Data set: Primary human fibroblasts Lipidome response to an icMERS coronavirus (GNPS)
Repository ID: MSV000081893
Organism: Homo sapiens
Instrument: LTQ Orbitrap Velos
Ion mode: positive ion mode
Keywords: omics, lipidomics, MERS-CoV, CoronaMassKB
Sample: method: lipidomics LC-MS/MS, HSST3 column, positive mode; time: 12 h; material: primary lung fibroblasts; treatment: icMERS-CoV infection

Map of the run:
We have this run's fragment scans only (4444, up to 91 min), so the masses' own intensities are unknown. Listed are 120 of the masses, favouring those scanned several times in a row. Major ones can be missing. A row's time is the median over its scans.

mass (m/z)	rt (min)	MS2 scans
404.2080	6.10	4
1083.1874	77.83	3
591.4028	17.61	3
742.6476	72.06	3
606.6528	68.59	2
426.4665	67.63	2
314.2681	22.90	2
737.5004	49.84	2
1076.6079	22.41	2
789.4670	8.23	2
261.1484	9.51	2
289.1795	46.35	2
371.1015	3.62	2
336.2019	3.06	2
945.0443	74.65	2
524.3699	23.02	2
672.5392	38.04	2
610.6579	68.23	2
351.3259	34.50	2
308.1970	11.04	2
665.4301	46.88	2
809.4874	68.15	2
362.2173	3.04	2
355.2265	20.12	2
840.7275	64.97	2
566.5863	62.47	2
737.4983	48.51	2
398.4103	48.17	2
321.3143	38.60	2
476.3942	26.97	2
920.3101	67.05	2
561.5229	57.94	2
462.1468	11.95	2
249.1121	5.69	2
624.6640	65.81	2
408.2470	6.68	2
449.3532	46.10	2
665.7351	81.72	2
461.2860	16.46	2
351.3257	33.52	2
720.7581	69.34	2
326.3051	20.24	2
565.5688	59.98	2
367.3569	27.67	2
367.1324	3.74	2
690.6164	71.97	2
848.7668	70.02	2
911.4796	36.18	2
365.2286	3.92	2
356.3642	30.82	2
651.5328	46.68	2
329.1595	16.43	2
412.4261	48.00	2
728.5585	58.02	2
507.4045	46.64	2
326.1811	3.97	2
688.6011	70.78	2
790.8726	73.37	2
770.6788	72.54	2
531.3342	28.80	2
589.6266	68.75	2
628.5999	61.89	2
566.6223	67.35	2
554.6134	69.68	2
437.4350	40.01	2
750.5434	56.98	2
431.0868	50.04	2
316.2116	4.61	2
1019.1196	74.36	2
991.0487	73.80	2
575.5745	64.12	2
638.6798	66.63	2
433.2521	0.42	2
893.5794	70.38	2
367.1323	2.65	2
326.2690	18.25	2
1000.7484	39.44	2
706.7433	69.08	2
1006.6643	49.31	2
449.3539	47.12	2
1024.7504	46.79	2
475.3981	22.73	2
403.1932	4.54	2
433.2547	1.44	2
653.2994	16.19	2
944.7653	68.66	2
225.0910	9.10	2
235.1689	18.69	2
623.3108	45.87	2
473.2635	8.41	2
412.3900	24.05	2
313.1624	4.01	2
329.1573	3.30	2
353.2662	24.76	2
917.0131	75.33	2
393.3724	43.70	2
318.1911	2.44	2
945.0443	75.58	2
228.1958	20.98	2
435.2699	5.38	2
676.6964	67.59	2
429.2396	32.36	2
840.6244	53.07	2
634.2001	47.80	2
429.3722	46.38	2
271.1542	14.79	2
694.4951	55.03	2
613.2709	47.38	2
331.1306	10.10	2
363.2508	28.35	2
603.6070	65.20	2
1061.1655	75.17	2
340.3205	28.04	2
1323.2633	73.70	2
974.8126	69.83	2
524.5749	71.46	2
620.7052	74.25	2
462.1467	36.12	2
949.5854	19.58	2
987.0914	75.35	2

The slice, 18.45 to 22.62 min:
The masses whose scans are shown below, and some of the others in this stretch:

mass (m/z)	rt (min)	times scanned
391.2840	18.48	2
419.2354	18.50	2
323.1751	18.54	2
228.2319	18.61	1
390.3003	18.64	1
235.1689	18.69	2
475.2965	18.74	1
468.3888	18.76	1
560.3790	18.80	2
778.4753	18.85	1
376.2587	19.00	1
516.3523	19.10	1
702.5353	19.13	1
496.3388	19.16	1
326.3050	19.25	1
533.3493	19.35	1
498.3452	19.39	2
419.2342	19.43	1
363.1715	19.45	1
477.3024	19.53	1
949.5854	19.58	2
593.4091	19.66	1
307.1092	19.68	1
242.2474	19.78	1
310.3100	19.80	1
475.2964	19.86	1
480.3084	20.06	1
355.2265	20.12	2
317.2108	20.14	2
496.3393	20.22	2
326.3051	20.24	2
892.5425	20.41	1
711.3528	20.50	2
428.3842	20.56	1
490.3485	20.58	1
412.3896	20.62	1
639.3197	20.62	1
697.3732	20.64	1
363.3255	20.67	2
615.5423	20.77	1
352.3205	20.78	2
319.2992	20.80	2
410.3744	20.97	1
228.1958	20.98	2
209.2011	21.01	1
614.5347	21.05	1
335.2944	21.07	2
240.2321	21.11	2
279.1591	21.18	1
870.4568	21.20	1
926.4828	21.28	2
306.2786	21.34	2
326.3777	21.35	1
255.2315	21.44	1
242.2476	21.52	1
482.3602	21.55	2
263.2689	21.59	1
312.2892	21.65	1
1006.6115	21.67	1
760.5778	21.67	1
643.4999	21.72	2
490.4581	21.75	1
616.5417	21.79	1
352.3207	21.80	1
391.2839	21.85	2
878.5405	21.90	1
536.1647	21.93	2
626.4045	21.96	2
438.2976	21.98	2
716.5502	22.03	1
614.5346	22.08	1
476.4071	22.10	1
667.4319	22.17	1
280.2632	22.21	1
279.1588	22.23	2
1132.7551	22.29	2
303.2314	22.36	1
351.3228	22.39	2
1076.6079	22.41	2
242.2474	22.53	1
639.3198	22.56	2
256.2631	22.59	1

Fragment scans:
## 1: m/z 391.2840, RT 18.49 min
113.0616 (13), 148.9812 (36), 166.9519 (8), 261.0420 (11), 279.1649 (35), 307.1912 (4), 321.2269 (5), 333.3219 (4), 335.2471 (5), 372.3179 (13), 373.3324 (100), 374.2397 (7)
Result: Tentative composition C24H39O4+. A better scan would help confirm this. Much of the strong signal is not assigned to this ion.

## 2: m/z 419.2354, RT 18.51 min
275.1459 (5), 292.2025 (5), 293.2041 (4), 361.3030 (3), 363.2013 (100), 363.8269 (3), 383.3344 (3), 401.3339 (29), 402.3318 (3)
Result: Tentative composition C24H36O4P+. A better scan would help confirm this. Much of the strong signal is not assigned to this ion.

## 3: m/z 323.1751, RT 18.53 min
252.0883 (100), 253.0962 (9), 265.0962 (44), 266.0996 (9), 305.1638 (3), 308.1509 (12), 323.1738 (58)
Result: Tentatively 1-(methylamino)-4-(pentylamino)anthracene-9,10-dione, CCCCCNc1ccc(NC)c2c1C(=O)c1ccccc1C2=O or a related isomer (C20H22N2O2, [M+H]+). Likely class: Anthracenes.
Annotated peaks: m/z 252.0883 C15H12N2O2+•; m/z 253.0962 C15H13N2O2+ (loss of C5H10); m/z 265.0962 C16H13N2O2+ (loss of C4H10); m/z 308.1509 C19H20N2O2+•; m/z 323.1738 C20H23N2O2+ (precursor)

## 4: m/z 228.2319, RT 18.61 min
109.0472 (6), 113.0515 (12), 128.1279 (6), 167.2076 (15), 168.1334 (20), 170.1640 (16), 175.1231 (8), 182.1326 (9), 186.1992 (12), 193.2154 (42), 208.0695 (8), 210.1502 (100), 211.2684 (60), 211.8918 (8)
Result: Tentative composition C14H30NO+. A better scan would help confirm this. Much of the strong signal is not assigned to this ion.

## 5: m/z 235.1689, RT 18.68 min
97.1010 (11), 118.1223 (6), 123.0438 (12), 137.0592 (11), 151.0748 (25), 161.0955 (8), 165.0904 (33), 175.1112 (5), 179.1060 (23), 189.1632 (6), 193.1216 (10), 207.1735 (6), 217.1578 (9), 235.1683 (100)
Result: The ion is C15H23O2+.
Annotated peaks: m/z 97.1010 C7H13+; m/z 123.0438 C7H7O2+; m/z 137.0592 C8H9O2+ (loss of C7H14); m/z 151.0748 C9H11O2+ (loss of C6H12); m/z 161.0955 C11H13O+ (loss of C4H10O); m/z 165.0904 C10H13O2+ (loss of C5H10); m/z 175.1112 C12H15O+ (loss of C3H8O); m/z 179.1060 C11H15O2+ (loss of C4H8); m/z 189.1632 C14H21+ (loss of CH2O2); m/z 193.1216 C12H17O2+ (loss of C3H6); m/z 207.1735 C14H23O+ (loss of CO); m/z 217.1578 C15H21O+ (loss of H2O); m/z 235.1683 C15H23O2+ (precursor)

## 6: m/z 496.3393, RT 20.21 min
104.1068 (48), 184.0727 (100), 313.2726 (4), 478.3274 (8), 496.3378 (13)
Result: Level 3: LPC 16:0 | C24H50NO7P | [M+H]+.
Annotated peaks: m/z 104.1068 C5H14NO+; m/z 184.0727 C5H15NO4P+; m/z 478.3274 C24H49NO6P+ (loss of H2O); m/z 496.3378 C24H51NO7P+ (precursor)

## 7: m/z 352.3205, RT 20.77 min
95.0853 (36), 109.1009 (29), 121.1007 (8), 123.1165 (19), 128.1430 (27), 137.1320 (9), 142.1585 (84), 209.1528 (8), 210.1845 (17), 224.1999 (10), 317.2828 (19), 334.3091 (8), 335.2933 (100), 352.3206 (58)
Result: The ion is C22H42NO2+.
Annotated peaks: m/z 95.0853 C7H11+; m/z 109.1009 C8H13+; m/z 121.1007 C9H13+; m/z 123.1165 C9H15+; m/z 128.1430 C8H18N+; m/z 137.1320 C10H17+; m/z 142.1585 C9H20N+; m/z 209.1528 C13H21O2+; m/z 210.1845 C13H24NO+; m/z 224.1999 C14H26NO+; m/z 317.2828 C22H37O+ (loss of H2O + NH3); m/z 334.3091 C22H40NO+ (loss of H2O); m/z 335.2933 C22H39O2+ (loss of NH3); m/z 352.3206 C22H42NO2+ (precursor)

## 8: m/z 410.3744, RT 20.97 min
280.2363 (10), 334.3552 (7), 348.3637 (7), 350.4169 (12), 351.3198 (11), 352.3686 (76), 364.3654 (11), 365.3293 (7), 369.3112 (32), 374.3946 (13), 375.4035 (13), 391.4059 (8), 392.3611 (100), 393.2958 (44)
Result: Tentative composition C24H48N3O2+. A better scan would help confirm this.
Annotated peaks: m/z 280.2363 C16H30N3O+; m/z 352.3686 C22H46N3+ (loss of C2H2O2); m/z 364.3654 C23H46N3+ (loss of CH2O2); m/z 392.3611 C24H46N3O+ (loss of H2O)

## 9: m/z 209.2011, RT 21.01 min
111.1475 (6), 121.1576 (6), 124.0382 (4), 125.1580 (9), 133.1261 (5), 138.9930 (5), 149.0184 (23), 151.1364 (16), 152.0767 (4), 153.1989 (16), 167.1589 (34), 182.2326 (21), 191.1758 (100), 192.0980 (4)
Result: The ion is C13H25N2+. A better scan would help confirm this. Much of the strong signal is not assigned to this ion.

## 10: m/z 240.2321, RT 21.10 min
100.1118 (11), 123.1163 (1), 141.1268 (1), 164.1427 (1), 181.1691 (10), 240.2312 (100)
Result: Tentative composition C15H30NO+.
Annotated peaks: m/z 100.1118 C6H14N+; m/z 123.1163 C9H15+; m/z 141.1268 C9H17O+ (loss of C6H13N); m/z 240.2312 C15H30NO+ (precursor)

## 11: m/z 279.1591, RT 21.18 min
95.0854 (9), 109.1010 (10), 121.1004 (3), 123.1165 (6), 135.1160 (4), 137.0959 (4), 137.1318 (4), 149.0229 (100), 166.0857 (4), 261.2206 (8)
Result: Likely formula C16H22O4 ([M+H]+, ion C16H23O4+).
Structure candidates for C16H22O4 [M+H]+, most likely first: Dibutyl phthalate, CCCCOC(=O)c1ccccc1C(=O)OCCCC 20%; Diisobutyl phthalate, CC(C)COC(=O)c1ccccc1C(=O)OCC(C)C 11%; MEHP, CCCCC(CC)COC(=O)c1ccccc1C(=O)O 6%; Octyl hydrogen phthalate, CCCCCCCCOC(=O)c1ccccc1C(=O)O 4%; something else 59%
Annotated peaks: m/z 95.0854 C7H11+; m/z 109.1010 C8H13+; m/z 123.1165 C9H15+; m/z 135.1160 C10H15+; m/z 149.0229 C8H5O3+

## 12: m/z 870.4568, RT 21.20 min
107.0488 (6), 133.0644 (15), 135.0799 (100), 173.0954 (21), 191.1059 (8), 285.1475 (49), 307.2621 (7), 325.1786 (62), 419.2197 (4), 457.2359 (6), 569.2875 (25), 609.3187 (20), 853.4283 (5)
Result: Likely formula C54H60O9 ([M+NH4]+, ion C54H64NO9+).
Structure candidates for C54H60O9 [M+NH4]+, most likely first: CC1(C)c2ccc(cc2)OCC(O)COc2ccc(cc2)C(C)(C)c2ccc(cc2)OCC(O)COc2ccc(cc2)C(C)(C)c2ccc(cc2)OCC(O)COc2ccc1cc2 16%; CC(C)(c1ccc(O)cc1)c1ccc(OCC(O)COc2ccc(C(C)(C)c3ccc(OCC(O)COc4ccc(C(C)(C)c5ccc(OCC6CO6)cc5)cc4)cc3)cc2)cc1 (in silico) 6%; C=C(C)c1ccccc1OCC(O)COc1ccc(C(C)(C)c2ccc(OCC(O)COc3ccc(C(C)(C)c4ccc(OCC(O)COc5ccccc5)cc4)cc3)cc2)cc1 (in silico) 3%; something else 75%
Annotated peaks: m/z 107.0488 C7H7O+; m/z 133.0644 C9H9O+; m/z 135.0799 C9H11O+; m/z 173.0954 C12H13O+; m/z 191.1059 C12H15O2+; m/z 285.1475 C18H21O3+; m/z 307.2621 C20H35O2+; m/z 325.1786 C21H25O3+; m/z 457.2359 C30H33O4+; m/z 569.2875 C36H41O6+; m/z 609.3187 C39H45O6+; m/z 853.4283 C54H61O9+ (loss of NH3)

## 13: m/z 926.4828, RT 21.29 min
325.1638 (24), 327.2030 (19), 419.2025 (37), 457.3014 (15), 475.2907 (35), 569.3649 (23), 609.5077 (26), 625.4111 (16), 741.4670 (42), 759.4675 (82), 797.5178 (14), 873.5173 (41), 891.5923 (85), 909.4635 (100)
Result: The ion is C57H68NO10+. A better scan would help confirm this.

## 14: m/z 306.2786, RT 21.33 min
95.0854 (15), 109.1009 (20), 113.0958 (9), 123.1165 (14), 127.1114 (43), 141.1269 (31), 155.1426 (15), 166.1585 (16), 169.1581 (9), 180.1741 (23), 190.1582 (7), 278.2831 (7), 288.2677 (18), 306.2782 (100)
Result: The ion is C20H36NO+.
Annotated peaks: m/z 95.0854 C7H11+; m/z 109.1009 C8H13+; m/z 113.0958 C7H13O+; m/z 123.1165 C9H15+; m/z 127.1114 C8H15O+; m/z 141.1269 C9H17O+; m/z 155.1426 C10H19O+; m/z 166.1585 C11H20N+; m/z 169.1581 C11H21O+; m/z 180.1741 C12H22N+; m/z 190.1582 C13H20N+; m/z 278.2831 C19H36N+ (loss of CO); m/z 288.2677 C20H34N+ (loss of H2O); m/z 306.2782 C20H36NO+ (precursor)

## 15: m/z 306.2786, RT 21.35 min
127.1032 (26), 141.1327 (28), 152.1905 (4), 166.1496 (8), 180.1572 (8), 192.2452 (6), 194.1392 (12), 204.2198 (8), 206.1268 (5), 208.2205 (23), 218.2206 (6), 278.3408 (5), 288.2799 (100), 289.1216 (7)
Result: Tentative composition C20H36NO+. Much of the strong signal is not assigned to this ion.

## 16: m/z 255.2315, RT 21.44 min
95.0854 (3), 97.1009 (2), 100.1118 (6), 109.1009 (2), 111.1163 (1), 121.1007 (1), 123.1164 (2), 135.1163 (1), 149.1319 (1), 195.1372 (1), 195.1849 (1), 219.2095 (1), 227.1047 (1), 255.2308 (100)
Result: The ion is C16H31O2+.
Annotated peaks: m/z 95.0854 C7H11+; m/z 97.1009 C7H13+; m/z 109.1009 C8H13+; m/z 111.1163 C8H15+; m/z 121.1007 C9H13+; m/z 123.1164 C9H15+; m/z 135.1163 C10H15+; m/z 219.2095 C16H27+ (loss of 2 H2O); m/z 255.2308 C16H31O2+ (precursor)

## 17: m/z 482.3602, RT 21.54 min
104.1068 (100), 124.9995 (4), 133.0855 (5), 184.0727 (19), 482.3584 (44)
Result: A weak lead: LPC O-16:0, C24H52NO6P, [M+H]+.
Annotated peaks: m/z 104.1068 C5H14NO+; m/z 184.0727 C5H15NO4P+; m/z 482.3584 C24H53NO6P+ (precursor)

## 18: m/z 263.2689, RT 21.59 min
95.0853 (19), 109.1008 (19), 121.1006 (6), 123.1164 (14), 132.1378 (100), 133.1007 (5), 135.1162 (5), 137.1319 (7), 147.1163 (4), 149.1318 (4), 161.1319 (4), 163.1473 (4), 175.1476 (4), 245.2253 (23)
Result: Tentative composition C14H35N2O2+. A better scan would help confirm this.
Annotated peaks: m/z 95.0853 C7H11+; m/z 109.1008 C8H13+; m/z 121.1006 C9H13+; m/z 123.1164 C9H15+; m/z 132.1378 C7H18NO+; m/z 135.1162 C10H15+; m/z 137.1319 C10H17+

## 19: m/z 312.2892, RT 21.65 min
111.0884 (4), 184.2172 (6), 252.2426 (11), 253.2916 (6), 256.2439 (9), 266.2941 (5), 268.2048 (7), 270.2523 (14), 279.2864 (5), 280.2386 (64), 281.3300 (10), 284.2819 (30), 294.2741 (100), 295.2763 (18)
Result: Tentative composition C19H38NO2+.

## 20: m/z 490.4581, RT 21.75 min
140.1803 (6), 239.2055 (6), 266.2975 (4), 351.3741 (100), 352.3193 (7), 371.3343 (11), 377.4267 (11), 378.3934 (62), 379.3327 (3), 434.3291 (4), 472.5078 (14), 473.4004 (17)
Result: Likely formula C28H55N7 ([M+H]+, ion C28H56N7+). A better scan would help confirm this.
Annotated peaks: m/z 351.3741 C23H47N2+; m/z 352.3193 C18H38N7+

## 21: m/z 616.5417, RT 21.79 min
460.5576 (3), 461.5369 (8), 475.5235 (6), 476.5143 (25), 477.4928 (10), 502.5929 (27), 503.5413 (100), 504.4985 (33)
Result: Likely inorganic or metal-containing ion.

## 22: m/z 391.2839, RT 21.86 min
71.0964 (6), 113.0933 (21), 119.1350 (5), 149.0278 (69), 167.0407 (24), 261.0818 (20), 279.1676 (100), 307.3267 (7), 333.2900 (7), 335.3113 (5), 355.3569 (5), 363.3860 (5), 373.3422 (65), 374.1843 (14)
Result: Tentative composition C24H39O4+. Much of the strong signal is not assigned to this ion.

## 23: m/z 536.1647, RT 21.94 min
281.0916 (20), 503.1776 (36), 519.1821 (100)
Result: Likely siloxane background ion. A better scan would help confirm this.

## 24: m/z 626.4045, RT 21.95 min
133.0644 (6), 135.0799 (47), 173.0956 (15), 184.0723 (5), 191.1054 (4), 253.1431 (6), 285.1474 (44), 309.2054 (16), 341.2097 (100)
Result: Likely formula C37H52O7 ([M+NH4]+, ion C37H56NO7+).
Annotated peaks: m/z 133.0644 C9H9O+; m/z 135.0799 C9H11O+; m/z 173.0956 C12H13O+; m/z 191.1054 C12H15O2+; m/z 253.1431 C14H21O4+; m/z 285.1474 C18H21O3+; m/z 309.2054 C18H29O4+; m/z 341.2097 C22H29O3+

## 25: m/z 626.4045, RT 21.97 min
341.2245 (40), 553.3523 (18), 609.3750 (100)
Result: Likely formula C37H52O7 ([M+NH4]+, ion C37H56NO7+). A better scan would help confirm this.
Annotated peaks: m/z 341.2245 C26H29+; m/z 553.3523 C34H49O6+ (loss of C3H7NO); m/z 609.3750 C37H53O7+ (loss of NH3)

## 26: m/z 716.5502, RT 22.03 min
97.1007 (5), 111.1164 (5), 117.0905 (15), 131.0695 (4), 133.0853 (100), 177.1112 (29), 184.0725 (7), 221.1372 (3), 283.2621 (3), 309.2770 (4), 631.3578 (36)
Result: Tentatively CCCCCCCCCCCCCCOCCOCCOCCOCCOCCOCCOCCOCCOCCOCCOCCO or a related isomer (C36H74O12, [M+NH4]+). Likely class: Organooxygen compounds.
Structure candidates for C36H74O12 [M+NH4]+, most likely first: CCCCCCCCCCCCCCOCCOCCOCCOCCOCCOCCOCCOCCOCCOCCOCCO 43%; something else 57%
Annotated peaks: m/z 97.1007 C7H13+; m/z 111.1164 C8H15+; m/z 117.0905 C6H13O2+; m/z 133.0853 C6H13O3+; m/z 177.1112 C8H17O4+; m/z 309.2770 C20H37O2+

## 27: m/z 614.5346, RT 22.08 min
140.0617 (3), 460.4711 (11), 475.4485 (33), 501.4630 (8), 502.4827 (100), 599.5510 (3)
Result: Tentative composition C36H72NO6+. A better scan would help confirm this.
Annotated peaks: m/z 501.4630 C34H61O2+; m/z 502.4827 C30H64NO4+

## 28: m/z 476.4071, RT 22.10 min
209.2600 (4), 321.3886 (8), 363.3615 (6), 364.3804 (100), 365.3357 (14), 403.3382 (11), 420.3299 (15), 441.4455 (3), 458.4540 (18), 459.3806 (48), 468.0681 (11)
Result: Losses from the precursor: NH3 to 459.3806.

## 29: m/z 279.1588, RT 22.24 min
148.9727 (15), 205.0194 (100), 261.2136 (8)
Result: The ion is C16H23O4+. A better scan would help confirm this. Much of the strong signal is not assigned to this ion.

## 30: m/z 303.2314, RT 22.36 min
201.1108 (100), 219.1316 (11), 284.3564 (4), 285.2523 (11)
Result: Tentative composition C20H31O2+. A better scan would help confirm this. Much of the strong signal is not assigned to this ion.

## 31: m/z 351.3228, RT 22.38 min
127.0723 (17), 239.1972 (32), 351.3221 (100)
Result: Likely formula C19H38N6 ([M+H]+, ion C19H39N6+).
Structure candidates for C19H38N6 [M+H]+, most likely first: CC(C)(C)CC(C)(C)Nc1nc(N)nc(NC(C)(C)CC(C)(C)C)n1 (in silico) 18%; something else 82%
Annotated peaks: m/z 239.1972 C11H23N6+; m/z 351.3221 C19H39N6+ (precursor)

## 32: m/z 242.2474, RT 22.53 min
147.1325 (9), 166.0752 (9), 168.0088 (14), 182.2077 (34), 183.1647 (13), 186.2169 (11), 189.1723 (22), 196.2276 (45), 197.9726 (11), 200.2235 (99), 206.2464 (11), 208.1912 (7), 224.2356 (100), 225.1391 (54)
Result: Likely formula C15H31NO ([M+H]+, ion C15H32NO+).

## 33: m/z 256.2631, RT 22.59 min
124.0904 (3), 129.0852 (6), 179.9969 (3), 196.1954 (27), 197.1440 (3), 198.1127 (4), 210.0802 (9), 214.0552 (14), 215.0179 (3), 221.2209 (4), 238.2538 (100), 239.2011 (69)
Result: Likely formula C16H33NO ([M+H]+, ion C16H34NO+).

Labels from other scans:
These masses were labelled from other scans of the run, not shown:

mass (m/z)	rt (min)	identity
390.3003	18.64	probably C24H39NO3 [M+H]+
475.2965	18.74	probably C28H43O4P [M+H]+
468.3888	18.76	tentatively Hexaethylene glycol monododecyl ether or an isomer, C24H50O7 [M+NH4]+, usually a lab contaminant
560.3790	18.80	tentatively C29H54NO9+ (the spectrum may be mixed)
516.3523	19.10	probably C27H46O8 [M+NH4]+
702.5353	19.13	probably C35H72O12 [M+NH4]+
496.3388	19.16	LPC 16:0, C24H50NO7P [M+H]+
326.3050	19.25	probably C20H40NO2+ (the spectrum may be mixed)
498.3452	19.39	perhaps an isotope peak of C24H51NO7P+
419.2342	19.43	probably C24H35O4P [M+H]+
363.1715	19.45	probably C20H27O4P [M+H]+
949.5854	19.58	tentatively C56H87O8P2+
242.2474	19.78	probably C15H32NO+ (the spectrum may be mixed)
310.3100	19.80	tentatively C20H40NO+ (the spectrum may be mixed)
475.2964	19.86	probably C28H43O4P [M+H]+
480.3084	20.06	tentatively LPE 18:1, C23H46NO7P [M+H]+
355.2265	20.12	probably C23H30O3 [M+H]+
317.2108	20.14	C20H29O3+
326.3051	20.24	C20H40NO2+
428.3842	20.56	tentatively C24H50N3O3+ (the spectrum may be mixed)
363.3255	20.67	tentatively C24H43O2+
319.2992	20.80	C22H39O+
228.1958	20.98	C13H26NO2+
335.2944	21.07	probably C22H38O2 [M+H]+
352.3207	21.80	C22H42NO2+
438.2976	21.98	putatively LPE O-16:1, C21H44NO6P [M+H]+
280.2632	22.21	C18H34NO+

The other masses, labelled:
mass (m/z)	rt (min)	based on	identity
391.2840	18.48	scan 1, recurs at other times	tentatively C24H39O4+ (the spectrum may be mixed) (perhaps background, or a peak's tail)
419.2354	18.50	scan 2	tentatively C24H36O4P+ (the spectrum may be mixed)
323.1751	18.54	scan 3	tentatively 1-(methylamino)-4-(pentylamino)anthracene-9,10-dione or an isomer, C20H22N2O2 [M+H]+
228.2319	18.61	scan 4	tentatively C14H30NO+ (the spectrum may be mixed)
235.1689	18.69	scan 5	C15H23O2+
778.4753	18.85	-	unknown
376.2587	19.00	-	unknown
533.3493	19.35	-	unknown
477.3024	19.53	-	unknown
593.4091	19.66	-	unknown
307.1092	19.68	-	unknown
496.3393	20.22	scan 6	LPC 16:0, C24H50NO7P [M+H]+
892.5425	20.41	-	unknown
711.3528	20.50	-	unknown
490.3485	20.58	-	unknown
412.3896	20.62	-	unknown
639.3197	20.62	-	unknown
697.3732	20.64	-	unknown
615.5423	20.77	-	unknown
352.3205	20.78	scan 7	C22H42NO2+
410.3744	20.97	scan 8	tentatively C24H48N3O2+
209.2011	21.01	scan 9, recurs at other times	probably C13H25N2+ (the spectrum may be mixed) (perhaps background, or a peak's tail)
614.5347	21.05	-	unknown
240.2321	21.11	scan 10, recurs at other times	tentatively C15H30NO+ (perhaps background, or a peak's tail)
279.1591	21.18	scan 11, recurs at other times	probably C16H22O4 [M+H]+ (perhaps background, or a peak's tail)
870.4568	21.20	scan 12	probably C54H60O9 [M+NH4]+
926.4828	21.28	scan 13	probably C57H68NO10+
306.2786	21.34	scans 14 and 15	C20H36NO+
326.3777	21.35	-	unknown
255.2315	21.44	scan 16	C16H31O2+
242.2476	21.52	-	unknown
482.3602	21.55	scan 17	tentatively LPC O-16:0, C24H52NO6P [M+H]+
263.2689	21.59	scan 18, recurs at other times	tentatively C14H35N2O2+ (perhaps background, or a peak's tail)
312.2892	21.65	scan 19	tentatively C19H38NO2+
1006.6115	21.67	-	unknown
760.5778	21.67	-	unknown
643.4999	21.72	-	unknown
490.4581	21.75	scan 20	probably C28H55N7 [M+H]+
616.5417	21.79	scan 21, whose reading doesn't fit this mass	unknown
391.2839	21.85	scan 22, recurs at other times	tentatively C24H39O4+ (the spectrum may be mixed) (perhaps background, or a peak's tail)
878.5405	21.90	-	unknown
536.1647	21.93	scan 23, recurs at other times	probably a siloxane background ion (perhaps background, or a peak's tail)
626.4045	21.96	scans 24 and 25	probably C37H52O7 [M+NH4]+
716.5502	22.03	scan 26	tentatively CCCCCCCCCCCCCCOCCOCCOCCOCCOCCOCCOCCOCCOCCOCCOCCO or an isomer, C36H74O12 [M+NH4]+, usually a lab contaminant
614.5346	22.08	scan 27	tentatively C36H72NO6+
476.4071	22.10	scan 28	unknown
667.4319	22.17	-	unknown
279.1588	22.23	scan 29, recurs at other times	probably C16H23O4+ (the spectrum may be mixed) (perhaps background, or a peak's tail)
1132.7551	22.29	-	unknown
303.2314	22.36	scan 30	tentatively C20H31O2+ (the spectrum may be mixed)
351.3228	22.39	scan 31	probably C19H38N6 [M+H]+
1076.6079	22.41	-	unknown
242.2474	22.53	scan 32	probably C15H31NO [M+H]+
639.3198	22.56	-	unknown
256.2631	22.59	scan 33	probably C16H33NO [M+H]+